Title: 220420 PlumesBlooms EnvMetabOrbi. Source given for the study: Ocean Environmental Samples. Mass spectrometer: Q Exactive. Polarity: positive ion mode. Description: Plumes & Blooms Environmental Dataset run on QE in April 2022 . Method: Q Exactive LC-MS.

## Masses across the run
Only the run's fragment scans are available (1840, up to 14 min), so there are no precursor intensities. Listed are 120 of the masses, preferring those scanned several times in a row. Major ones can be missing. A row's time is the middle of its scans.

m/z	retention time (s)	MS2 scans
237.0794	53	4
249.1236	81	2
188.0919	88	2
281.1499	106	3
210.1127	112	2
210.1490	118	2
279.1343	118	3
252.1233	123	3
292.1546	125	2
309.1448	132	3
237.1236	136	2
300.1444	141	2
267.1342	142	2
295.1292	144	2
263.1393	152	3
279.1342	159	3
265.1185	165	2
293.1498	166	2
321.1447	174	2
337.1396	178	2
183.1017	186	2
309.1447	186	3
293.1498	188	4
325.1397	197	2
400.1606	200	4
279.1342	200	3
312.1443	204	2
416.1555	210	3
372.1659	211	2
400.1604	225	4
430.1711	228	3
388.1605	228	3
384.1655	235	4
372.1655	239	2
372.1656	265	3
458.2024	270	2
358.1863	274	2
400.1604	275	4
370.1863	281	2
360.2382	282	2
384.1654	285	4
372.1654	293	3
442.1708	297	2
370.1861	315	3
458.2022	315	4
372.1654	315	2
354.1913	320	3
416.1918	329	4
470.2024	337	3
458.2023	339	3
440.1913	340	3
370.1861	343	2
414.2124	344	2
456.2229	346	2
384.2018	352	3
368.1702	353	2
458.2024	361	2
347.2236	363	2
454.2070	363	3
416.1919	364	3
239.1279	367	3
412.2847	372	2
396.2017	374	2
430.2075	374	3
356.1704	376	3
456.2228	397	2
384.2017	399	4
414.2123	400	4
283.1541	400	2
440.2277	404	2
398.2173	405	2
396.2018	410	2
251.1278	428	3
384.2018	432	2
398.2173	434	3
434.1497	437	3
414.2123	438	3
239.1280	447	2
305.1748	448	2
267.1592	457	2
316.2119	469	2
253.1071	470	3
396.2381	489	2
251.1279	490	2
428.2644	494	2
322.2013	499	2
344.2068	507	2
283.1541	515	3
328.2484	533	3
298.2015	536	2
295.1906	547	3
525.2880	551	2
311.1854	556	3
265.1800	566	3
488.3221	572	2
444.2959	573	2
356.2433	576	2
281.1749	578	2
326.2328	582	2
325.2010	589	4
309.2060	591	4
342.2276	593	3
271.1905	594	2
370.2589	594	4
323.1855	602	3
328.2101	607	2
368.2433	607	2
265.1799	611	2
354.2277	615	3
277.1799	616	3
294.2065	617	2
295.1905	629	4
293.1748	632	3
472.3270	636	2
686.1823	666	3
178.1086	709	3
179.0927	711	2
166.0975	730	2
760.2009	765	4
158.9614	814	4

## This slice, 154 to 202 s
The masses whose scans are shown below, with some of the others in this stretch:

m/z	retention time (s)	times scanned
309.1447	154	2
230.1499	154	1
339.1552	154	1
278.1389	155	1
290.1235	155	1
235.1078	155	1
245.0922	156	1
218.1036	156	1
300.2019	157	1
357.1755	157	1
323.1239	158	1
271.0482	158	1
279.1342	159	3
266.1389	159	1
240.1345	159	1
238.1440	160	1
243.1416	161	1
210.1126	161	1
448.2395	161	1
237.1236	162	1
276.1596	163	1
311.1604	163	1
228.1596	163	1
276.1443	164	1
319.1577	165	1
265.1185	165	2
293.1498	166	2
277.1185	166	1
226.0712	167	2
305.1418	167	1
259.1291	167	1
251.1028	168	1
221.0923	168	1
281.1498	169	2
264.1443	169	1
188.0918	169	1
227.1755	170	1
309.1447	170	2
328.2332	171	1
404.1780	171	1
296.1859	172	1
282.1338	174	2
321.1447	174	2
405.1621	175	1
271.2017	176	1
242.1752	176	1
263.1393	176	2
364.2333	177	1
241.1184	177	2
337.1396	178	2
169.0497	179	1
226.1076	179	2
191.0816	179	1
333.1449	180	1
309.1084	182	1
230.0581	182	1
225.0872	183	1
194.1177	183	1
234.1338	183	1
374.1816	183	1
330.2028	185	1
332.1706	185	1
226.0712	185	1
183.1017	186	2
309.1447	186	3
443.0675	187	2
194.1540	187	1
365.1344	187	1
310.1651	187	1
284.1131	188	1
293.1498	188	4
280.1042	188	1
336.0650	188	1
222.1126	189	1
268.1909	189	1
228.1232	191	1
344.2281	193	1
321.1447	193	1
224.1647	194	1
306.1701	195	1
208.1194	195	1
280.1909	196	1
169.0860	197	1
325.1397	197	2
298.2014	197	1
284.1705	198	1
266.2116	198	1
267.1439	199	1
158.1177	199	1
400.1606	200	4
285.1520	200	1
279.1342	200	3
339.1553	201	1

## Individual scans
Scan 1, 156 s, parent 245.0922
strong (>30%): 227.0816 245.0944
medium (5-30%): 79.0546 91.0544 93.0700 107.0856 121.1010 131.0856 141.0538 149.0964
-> Best ion formula, uncertain: C13H13N2O3+.
Fragment ions: 245.0944 C13H13N2O3+ (precursor); 227.0816 C13H11N2O2+ (H2O lost); 149.0964 C10H13O+ (C3N2O2 lost); 141.0538 C7H9O3+; 131.0856 C10H11+; 93.0700 C7H9+; 91.0544 C7H7+; 79.0546 C6H7+

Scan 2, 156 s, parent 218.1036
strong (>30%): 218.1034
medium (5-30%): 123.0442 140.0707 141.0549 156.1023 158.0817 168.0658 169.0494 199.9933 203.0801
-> Precursor loses C2H4O2 to 158.0817. Fragments with one fitting formula: 158.0817 C7H12NO3+, 156.1023 C8H14NO2+, 141.0549 C7H9O3+, 140.0707 C7H10NO2+.

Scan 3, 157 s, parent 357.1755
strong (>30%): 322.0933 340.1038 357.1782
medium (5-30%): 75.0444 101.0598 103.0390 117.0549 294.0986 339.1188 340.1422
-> Fragments with one fitting formula: 117.0549 C5H9O3+, 103.0390 C4H7O3+, 101.0598 C5H9O2+, 75.0444 C3H7O2+.

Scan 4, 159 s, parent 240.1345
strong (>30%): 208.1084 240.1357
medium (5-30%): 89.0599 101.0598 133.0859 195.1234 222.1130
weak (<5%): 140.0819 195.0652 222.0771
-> Tentative formulas, best first: C11H18N3O3+, score 0.41. Precursor loses CH4O to 208.1084. Fragments with one fitting formula: 140.0819 C6H10N3O+, 133.0859 C6H13O3+, 101.0598 C5H9O2+, 89.0599 C4H9O2+.

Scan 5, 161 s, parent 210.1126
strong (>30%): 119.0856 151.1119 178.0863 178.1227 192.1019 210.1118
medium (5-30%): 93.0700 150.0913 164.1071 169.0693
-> Likely formula C11H15NO3 ([M+H]+, ion C11H16NO3+).
Fragment ions: 210.1118 C11H16NO3+ (precursor); 192.1019 C11H14NO2+ (H2O lost); 178.0863 C10H12NO2+ (CH4O lost); 164.1071 C10H14NO+ (CH2O2 lost); 151.1119 C10H15O+ (CHNO2 lost); 150.0913 C9H12NO+ (C2H4O2 lost); 119.0856 C9H11+ (C2H5NO3 lost); 93.0700 C7H9+

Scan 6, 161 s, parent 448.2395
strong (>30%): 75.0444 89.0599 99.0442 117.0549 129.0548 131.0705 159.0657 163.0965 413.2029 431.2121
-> Tentative formulas, best first: C17H38NO12+, score 0.67. The first would be C17H34O12 as [M+NH4]+. Under C17H38NO12+: fragments: 431.2121 C17H35O12+, 413.2029 C17H33O11+, 163.0965 C7H15O4+, 159.0657 C7H11O4+, 131.0705 C6H11O3+, 129.0548 C6H9O3+, 117.0549 C5H9O3+, 99.0442 C5H7O2+, 89.0599 C4H9O2+, 75.0444 C3H7O2+. Precursor loses NH3 to 431.2121, H2O + NH3 to 413.2029.

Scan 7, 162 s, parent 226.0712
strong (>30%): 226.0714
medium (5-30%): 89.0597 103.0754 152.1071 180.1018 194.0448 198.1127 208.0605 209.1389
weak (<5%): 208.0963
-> Best ion formula, uncertain: C10H12NO5+.

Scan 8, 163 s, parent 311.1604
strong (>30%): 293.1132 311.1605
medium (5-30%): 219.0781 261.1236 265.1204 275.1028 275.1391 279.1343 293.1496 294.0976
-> Composition C15H23N2O5+; not identified further. Another ion of the same compound would help confirm this.

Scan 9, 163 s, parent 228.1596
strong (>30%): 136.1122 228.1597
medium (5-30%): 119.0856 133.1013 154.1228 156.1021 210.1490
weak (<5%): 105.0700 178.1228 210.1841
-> Likely formula C12H21NO3 ([M+H]+, ion C12H22NO3+).
Fragment ions: 228.1597 C12H22NO3+ (precursor); 210.1490 C12H20NO2+ (H2O lost); 178.1228 C11H16NO+; 156.1021 C8H14NO2+ (C4H8O lost); 154.1228 C9H16NO+ (C3H6O2 lost); 136.1122 C9H14N+ (C3H8O3 lost); 133.1013 C10H13+; 119.0856 C9H11+; 105.0700 C8H9+

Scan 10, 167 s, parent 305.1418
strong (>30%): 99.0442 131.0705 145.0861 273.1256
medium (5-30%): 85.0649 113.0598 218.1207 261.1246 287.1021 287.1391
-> Tentative formulas, best first: C14H25O5S+, score 0.11. Fragments with one fitting formula: 145.0861 C7H13O3+, 131.0705 C6H11O3+, 113.0598 C6H9O2+, 99.0442 C5H7O2+, 85.0649 C5H9O+.

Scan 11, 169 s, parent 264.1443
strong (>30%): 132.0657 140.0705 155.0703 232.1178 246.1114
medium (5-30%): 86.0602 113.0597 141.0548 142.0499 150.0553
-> Likely formula C11H21NO6 ([M+H]+, ion C11H22NO6+).
Fragment ions: 232.1178 C10H18NO5+ (CH4O lost); 155.0703 C8H11O3+; 150.0553 C8H8NO2+; 142.0499 C6H8NO3+; 141.0548 C7H9O3+; 140.0705 C7H10NO2+; 132.0657 C5H10NO3+; 113.0597 C6H9O2+; 86.0602 C4H8NO+

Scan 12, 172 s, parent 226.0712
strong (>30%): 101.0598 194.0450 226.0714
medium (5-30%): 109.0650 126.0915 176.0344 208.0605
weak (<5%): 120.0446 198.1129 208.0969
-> Best ion formula, uncertain: C10H12NO5+. This spectrum alone may not be enough to confirm it.
Fragment ions: 226.0714 C10H12NO5+ (precursor); 208.0605 C10H10NO4+ (H2O lost); 194.0450 C9H8NO4+ (CH4O lost); 176.0344 C9H6NO3+; 126.0915 C7H12NO+ (C3O4 lost); 120.0446 C7H6NO+; 109.0650 C7H9O+; 101.0598 C5H9O2+

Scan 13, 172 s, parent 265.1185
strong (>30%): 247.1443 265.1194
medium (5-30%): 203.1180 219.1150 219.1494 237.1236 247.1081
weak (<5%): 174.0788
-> Composition C13H17N2O4+; not identified further.

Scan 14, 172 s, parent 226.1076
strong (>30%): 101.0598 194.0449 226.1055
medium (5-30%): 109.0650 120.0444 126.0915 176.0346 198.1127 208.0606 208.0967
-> Likely formula C11H15NO4 ([M+H]+, ion C11H16NO4+).
Fragment ions: 226.1055 C11H16NO4+ (precursor); 208.0967 C11H14NO3+ (H2O lost); 198.1127 C10H16NO3+ (CO lost); 126.0915 C7H12NO+; 120.0444 C7H6NO+; 109.0650 C7H9O+; 101.0598 C5H9O2+

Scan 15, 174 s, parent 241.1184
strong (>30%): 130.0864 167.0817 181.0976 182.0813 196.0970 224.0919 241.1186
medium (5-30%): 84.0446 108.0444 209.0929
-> Composition C11H17N2O4+; not identified further.
Fragment ions: 241.1186 C11H17N2O4+ (precursor); 224.0919 C11H14NO4+ (NH3 lost); 209.0929 C10H13N2O3+ (CH4O lost); 196.0970 C10H14NO3+ (CH3NO lost); 182.0813 C9H12NO3+ (C2H5NO lost); 181.0976 C9H13N2O2+ (C2H4O2 lost); 167.0817 C8H11N2O2+ (C3H6O2 lost); 130.0864 C6H12NO2+; 108.0444 C6H6NO+; 84.0446 C4H6NO+

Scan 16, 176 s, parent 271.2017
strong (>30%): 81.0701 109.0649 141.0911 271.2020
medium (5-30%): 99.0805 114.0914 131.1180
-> Likely formula C14H26N2O3 ([M+H]+, ion C14H27N2O3+).
Fragment ions: 271.2020 C14H27N2O3+ (precursor); 141.0911 C8H13O2+; 131.1180 C6H15N2O+; 114.0914 C6H12NO+; 109.0649 C7H9O+; 99.0805 C6H11O+; 81.0701 C6H9+

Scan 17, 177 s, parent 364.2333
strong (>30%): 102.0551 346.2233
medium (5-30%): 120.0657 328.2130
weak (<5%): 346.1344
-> Best ion formula, uncertain: C17H34NO7+.
Fragment ions: 346.2233 C17H32NO6+ (H2O lost); 328.2130 C17H30NO5+ (2 H2O lost); 120.0657 C4H10NO3+; 102.0551 C4H8NO2+

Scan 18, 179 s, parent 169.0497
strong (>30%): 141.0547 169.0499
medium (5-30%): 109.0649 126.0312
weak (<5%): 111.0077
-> [M+H]+ of C8H8O4; best candidate, uncertain: 2,6-Dimethoxyquinone, COC1=CC(=O)C=C(OC)C1=O. Class: Organooxygen compounds.
Fragment ions: 169.0499 C8H9O4+ (precursor); 141.0547 C7H9O3+ (CO lost); 126.0312 C6H6O3+•; 111.0077 C5H3O3+ (C3H6O lost)
Candidates for C8H8O4 [M+H]+, with the chance of each: 2,6-Dimethoxyquinone, COC1=CC(=O)C=C(OC)C1=O (68%); 2,5-Dimethoxy-1,4-benzoquinone, COC1=CC(=O)C(OC)=CC1=O (8%); 4,5-dimethoxycyclohexa-3,5-diene-1,2-dione, COC1=CC(=O)C(=O)C=C1OC (7%); 3,5-dimethoxycyclohexa-3,5-diene-1,2-dione, COC1=CC(=O)C(=O)C(OC)=C1 (3%); something else (14%)

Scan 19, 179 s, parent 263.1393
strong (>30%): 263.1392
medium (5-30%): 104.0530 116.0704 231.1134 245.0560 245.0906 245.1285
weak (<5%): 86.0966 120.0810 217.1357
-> Best ion formula, uncertain: C14H19N2O3+.
Fragment ions: 263.1392 C14H19N2O3+ (precursor); 245.1285 C14H17N2O2+ (H2O lost); 231.1134 C13H15N2O2+ (CH4O lost); 120.0810 C8H10N+; 116.0704 C5H10NO2+; 86.0966 C5H12N+

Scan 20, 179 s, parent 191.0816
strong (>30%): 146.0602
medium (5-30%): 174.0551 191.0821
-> Composition C10H11N2O2+; not identified further.
Fragment ions: 191.0821 C10H11N2O2+ (precursor); 174.0551 C10H8NO2+ (NH3 lost); 146.0602 C9H8NO+ (CH3NO lost)
Candidates for C10H10N2O2 [M+H]+, with the chance of each: 2-(2-hydroxy-3H-indol-3-yl)acetamide, NC(=O)CC1C(O)=Nc2ccccc21 (18%); 2-hydroxy-3,4-dihydroquinoline-4-carboxamide, NC(=O)C1CC(O)=Nc2ccccc21 (5%); something else (77%)

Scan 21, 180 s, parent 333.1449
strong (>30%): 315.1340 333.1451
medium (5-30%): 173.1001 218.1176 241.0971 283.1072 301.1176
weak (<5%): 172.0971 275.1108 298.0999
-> Likely formula C17H20N2O5 ([M+H]+, ion C17H21N2O5+).
Fragment ions: 333.1451 C17H21N2O5+ (precursor); 315.1340 C17H19N2O4+ (H2O lost); 301.1176 C16H17N2O4+ (CH4O lost); 283.1072 C16H15N2O3+; 241.0971 C14H13N2O2+ (C3H8O3 lost); 218.1176 C13H16NO2+; 172.0971 C8H14NO3+

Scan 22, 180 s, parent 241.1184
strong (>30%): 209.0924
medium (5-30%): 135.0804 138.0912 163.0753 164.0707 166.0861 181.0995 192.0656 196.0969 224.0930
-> Likely formula C11H16N2O4 ([M+H]+, ion C11H17N2O4+).
Fragment ions: 209.0924 C10H13N2O3+ (CH4O lost); 196.0969 C10H14NO3+ (CH3NO lost); 192.0656 C10H10NO3+; 166.0861 C9H12NO2+ (C2H5NO2 lost); 164.0707 C9H10NO2+ (C2H7NO2 lost); 163.0753 C10H11O2+ (CH6N2O2 lost); 138.0912 C8H12NO+; 135.0804 C9H11O+

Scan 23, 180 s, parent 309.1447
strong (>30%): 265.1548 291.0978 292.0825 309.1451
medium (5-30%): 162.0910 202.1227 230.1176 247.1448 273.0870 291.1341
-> Best ion formula, uncertain: C15H21N2O5+. A better scan would help confirm this.
Fragment ions: 309.1451 C15H21N2O5+ (precursor); 291.1341 C15H19N2O4+ (H2O lost); 265.1548 C14H21N2O3+ (CO2 lost); 247.1448 C14H19N2O2+ (CH2O3 lost); 230.1176 C14H16NO2+ (CH5NO3 lost); 202.1227 C13H16NO+; 162.0910 C10H12NO+

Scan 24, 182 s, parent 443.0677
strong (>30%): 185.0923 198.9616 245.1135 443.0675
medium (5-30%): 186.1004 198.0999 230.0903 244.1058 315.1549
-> Tentative formulas, best first: C18H20ClN2O7S+, score 0.14.

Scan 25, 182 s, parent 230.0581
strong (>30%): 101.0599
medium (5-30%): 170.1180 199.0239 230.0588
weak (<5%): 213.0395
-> Tentative formulas, best first: C9H13NO4P+, score 0.31. Fragments with one fitting formula: 101.0599 C5H9O2+.

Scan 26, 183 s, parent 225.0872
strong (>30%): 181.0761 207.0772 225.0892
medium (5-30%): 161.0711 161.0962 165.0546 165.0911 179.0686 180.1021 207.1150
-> Precursor loses H2O to 207.0772, CH2O2 + H2O to 161.0711.

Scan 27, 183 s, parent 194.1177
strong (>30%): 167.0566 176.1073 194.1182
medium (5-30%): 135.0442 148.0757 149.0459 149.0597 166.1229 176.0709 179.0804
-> Likely formula C11H15NO2 ([M+H]+, ion C11H16NO2+).
Fragment ions: 194.1182 C11H16NO2+ (precursor); 176.1073 C11H14NO+ (H2O lost); 166.1229 C10H16NO+ (CO lost); 149.0597 C9H9O2+ (C2H7N lost); 148.0757 C9H10NO+ (C2H6O lost); 135.0442 C8H7O2+ (C3H9N lost)
Candidates for C11H17NO3 [M+H-H2O]+, with the chance of each: Dioxethedrin, CCNC(C)C(O)c1ccc(O)c(O)c1 (10%); something else (90%)

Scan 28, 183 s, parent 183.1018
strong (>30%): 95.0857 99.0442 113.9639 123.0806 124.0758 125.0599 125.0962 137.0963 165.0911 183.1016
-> Likely formula C10H14O3 ([M+H]+, ion C10H15O3+).
Fragment ions: 183.1016 C10H15O3+ (precursor); 165.0911 C10H13O2+ (H2O lost); 137.0963 C9H13O+ (CH2O2 lost); 125.0962 C8H13O+ (C2H2O2 lost); 125.0599 C7H9O2+ (C3H6O lost); 123.0806 C8H11O+ (C2H4O2 lost); 99.0442 C5H7O2+ (C5H8O lost); 95.0857 C7H11+ (C3H4O3 lost)

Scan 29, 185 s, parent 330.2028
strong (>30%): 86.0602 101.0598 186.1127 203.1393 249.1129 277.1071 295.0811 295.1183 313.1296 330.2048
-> Fragments with one fitting formula: 101.0598 C5H9O2+, 86.0602 C4H8NO+.

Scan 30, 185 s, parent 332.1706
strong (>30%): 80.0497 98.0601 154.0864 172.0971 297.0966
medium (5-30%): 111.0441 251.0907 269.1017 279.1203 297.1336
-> Composition C15H26NO7+; not identified further.
Fragment ions: 297.1336 C15H21O6+ (H2O + NH3 lost); 269.1017 C13H17O6+; 251.0907 C13H15O5+; 172.0971 C8H14NO3+; 154.0864 C8H12NO2+; 111.0441 C6H7O2+; 98.0601 C5H8NO+; 80.0497 C5H6N+

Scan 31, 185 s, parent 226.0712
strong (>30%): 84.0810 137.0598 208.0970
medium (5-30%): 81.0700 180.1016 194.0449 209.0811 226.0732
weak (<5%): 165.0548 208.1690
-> Best ion formula, uncertain: C10H12NO5+. This spectrum alone may not be enough to confirm it.

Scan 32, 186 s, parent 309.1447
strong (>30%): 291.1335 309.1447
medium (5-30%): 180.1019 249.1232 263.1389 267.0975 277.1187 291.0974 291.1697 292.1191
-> Composition C15H21N2O5+; not identified further.
Fragment ions: 309.1447 C15H21N2O5+ (precursor); 292.1191 C15H18NO5+ (NH3 lost); 291.1335 C15H19N2O4+ (H2O lost); 277.1187 C14H17N2O4+ (CH4O lost); 267.0975 C12H15N2O5+ (C3H6 lost); 263.1389 C14H19N2O3+ (CH2O2 lost); 249.1232 C13H17N2O3+ (C2H4O2 lost); 180.1019 C10H14NO2+

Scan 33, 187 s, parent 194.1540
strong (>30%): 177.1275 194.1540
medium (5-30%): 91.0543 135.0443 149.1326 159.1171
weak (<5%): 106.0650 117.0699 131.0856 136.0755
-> Composition C12H20NO+; not identified further.
Fragment ions: 194.1540 C12H20NO+ (precursor); 177.1275 C12H17O+ (NH3 lost); 159.1171 C12H15+ (H2O + NH3 lost); 149.1326 C11H17+ (CH3NO lost); 136.0755 C8H10NO+ (C4H10 lost); 131.0856 C10H11+; 117.0699 C9H9+; 106.0650 C7H8N+ (C5H12O lost); 91.0543 C7H7+

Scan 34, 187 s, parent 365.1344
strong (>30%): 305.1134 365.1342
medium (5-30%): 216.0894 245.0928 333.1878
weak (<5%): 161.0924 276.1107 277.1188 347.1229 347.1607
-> Likely formula C17H20N2O7 ([M+H]+, ion C17H21N2O7+).
Fragment ions: 365.1342 C17H21N2O7+ (precursor); 305.1134 C15H17N2O5+ (C2H4O2 lost); 277.1188 C14H17N2O4+ (C3H4O3 lost); 245.0928 C13H13N2O3+; 216.0894 C12H12N2O2+•; 161.0924 C6H13N2O3+

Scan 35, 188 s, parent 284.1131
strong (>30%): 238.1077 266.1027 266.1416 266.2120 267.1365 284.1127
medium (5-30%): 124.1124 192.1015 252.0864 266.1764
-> Composition C13H18NO6+; not identified further. A better scan would help confirm this.
Fragment ions: 284.1127 C13H18NO6+ (precursor); 266.1027 C13H16NO5+ (H2O lost); 252.0864 C12H14NO5+ (CH4O lost); 238.1077 C12H16NO4+ (CH2O2 lost); 192.1015 C11H14NO2+ (C2H4O4 lost); 124.1124 C8H14N+
Candidates for C13H17NO6 [M+H]+, with the chance of each: COc1ncc(C)cc1CCC(O)(CC(=O)O)C(=O)O (26%); something else (74%)

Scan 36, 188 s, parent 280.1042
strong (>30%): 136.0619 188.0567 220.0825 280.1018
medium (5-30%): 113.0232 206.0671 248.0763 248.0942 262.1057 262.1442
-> Likely formula C11H13N5O4 ([M+H]+, ion C11H14N5O4+).
Fragment ions: 280.1018 C11H14N5O4+ (precursor); 220.0825 C9H10N5O2+ (C2H4O2 lost); 206.0671 C8H8N5O2+ (C3H6O2 lost); 188.0567 C8H6N5O+ (C3H8O3 lost); 136.0619 C5H6N5+; 113.0232 C5H5O3+
Candidates for C11H13N5O4 [M+H]+, with the chance of each: COC(=O)CC(Nc1ncnc2nc[nH]c12)C(=O)OC (in silico) (17%); something else (83%)

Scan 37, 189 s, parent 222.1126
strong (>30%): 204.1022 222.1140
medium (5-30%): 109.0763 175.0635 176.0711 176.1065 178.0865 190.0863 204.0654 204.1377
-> Likely formula C12H15NO3 ([M+H]+, ion C12H16NO3+).
Fragment ions: 222.1140 C12H16NO3+ (precursor); 204.1022 C12H14NO2+ (H2O lost); 190.0863 C11H12NO2+ (CH4O lost); 178.0865 C10H12NO2+ (C2H4O lost); 176.1065 C11H14NO+ (CH2O2 lost); 176.0711 C10H10NO2+ (C2H6O lost)

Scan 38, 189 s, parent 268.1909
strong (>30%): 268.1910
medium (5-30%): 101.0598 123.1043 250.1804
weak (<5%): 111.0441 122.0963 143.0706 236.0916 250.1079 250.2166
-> Likely formula C15H25NO3 ([M+H]+, ion C15H26NO3+).
Fragment ions: 268.1910 C15H26NO3+ (precursor); 250.1804 C15H24NO2+ (H2O lost); 143.0706 C7H11O3+; 122.0963 C8H12N+; 111.0441 C6H7O2+; 101.0598 C5H9O2+

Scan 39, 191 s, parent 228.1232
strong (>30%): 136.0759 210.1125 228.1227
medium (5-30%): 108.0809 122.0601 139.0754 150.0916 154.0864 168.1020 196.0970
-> Likely formula C11H17NO4 ([M+H]+, ion C11H18NO4+).
Fragment ions: 228.1227 C11H18NO4+ (precursor); 210.1125 C11H16NO3+ (H2O lost); 196.0970 C10H14NO3+ (CH4O lost); 168.1020 C9H14NO2+ (C2H4O2 lost); 154.0864 C8H12NO2+ (C3H6O2 lost); 150.0916 C9H12NO+ (C2H6O3 lost); 139.0754 C8H11O2+ (C3H7NO2 lost); 136.0759 C8H10NO+ (C3H8O3 lost); 122.0601 C7H8NO+; 108.0809 C7H10N+

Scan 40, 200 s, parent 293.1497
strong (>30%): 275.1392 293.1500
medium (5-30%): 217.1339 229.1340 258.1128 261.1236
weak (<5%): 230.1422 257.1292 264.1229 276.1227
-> Composition C15H21N2O4+; not identified further.
Fragment ions: 293.1500 C15H21N2O4+ (precursor); 276.1227 C15H18NO4+ (NH3 lost); 275.1392 C15H19N2O3+ (H2O lost); 264.1229 C14H18NO4+ (CH3N lost); 261.1236 C14H17N2O3+ (CH4O lost); 258.1128 C15H16NO3+ (H2O + NH3 lost); 257.1292 C15H17N2O2+ (2 H2O lost); 229.1340 C14H17N2O+ (CH2O2 + H2O lost); 217.1339 C13H17N2O+ (C2H4O3 lost)

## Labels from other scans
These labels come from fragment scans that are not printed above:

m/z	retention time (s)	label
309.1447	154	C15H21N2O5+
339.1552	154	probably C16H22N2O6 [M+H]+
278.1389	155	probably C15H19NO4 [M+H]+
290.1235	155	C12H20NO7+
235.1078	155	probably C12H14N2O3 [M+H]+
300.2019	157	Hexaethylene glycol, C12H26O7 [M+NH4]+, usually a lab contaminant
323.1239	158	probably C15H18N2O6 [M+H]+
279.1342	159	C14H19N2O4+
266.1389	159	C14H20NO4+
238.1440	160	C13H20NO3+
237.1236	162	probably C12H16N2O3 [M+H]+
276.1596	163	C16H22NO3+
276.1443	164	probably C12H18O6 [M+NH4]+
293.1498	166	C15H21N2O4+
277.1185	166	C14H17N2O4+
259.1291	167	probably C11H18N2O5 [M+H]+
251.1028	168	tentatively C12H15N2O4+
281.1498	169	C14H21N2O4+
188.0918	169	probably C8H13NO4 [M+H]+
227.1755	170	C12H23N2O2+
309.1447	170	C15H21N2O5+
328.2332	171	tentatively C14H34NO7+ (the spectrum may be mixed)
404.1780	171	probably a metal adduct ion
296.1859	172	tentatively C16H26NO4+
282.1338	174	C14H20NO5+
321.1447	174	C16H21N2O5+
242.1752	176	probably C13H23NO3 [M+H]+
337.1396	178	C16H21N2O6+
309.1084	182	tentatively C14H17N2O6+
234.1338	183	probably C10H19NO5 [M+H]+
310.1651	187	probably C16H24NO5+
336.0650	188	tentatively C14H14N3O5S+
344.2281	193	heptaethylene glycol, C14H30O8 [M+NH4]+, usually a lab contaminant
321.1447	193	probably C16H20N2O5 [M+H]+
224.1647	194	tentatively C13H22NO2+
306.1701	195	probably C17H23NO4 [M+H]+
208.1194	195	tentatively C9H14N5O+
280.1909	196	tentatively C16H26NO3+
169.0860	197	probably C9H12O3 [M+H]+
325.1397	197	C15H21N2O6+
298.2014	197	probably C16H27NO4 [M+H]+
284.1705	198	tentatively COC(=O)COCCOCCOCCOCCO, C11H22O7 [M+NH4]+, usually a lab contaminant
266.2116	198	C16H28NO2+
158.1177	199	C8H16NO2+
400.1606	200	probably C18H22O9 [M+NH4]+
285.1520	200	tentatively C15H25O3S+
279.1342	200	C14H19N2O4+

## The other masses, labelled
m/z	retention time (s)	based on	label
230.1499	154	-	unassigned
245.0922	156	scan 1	tentatively C13H13N2O3+
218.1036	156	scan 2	unassigned
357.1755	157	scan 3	unassigned
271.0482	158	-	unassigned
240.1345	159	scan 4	unassigned
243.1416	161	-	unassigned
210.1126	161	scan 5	probably C11H15NO3 [M+H]+
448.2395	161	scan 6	unassigned
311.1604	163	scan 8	probably C15H23N2O5+
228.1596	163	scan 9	probably C12H21NO3 [M+H]+
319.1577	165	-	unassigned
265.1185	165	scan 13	probably C13H17N2O4+
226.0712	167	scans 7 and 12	tentatively C10H12NO5+
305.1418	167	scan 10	unassigned
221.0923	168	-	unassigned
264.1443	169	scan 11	probably C11H21NO6 [M+H]+
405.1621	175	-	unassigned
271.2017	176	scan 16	probably C14H26N2O3 [M+H]+
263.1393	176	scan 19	tentatively C14H19N2O3+
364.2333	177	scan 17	tentatively C17H34NO7+
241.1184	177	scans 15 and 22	probably C11H16N2O4 [M+H]+
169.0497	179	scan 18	tentatively 2,6-Dimethoxyquinone, C8H8O4 [M+H]+
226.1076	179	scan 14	probably C11H15NO4 [M+H]+
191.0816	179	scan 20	C10H11N2O2+
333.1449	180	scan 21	probably C17H20N2O5 [M+H]+
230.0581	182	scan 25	unassigned
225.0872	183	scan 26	unassigned
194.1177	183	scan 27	probably C11H15NO2 [M+H]+
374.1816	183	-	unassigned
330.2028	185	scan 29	unassigned
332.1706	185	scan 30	C15H26NO7+
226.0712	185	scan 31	tentatively C10H12NO5+
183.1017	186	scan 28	probably C10H14O3 [M+H]+
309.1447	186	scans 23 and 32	tentatively C15H21N2O5+
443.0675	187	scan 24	unassigned
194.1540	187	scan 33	C12H20NO+
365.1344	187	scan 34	probably C17H20N2O7 [M+H]+
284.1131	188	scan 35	probably C13H18NO6+
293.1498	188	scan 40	C15H21N2O4+
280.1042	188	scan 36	probably C11H13N5O4 [M+H]+
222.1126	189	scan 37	probably C12H15NO3 [M+H]+
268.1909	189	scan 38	probably C15H25NO3 [M+H]+
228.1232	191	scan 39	probably C11H17NO4 [M+H]+
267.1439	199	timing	probably [M+H]+ of the molecule that gives 284.1705 (tentatively COC(=O)COCCOCCOCCOCCO), usually a lab contaminant
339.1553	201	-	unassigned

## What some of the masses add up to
- At 198 s, 2 masses probably come from one molecule, tentatively COC(=O)COCCOCCOCCOCCO (C11H22O7), usually a lab contaminant: 284.1705 [M+NH4]+ and 267.1439 [M+H]+.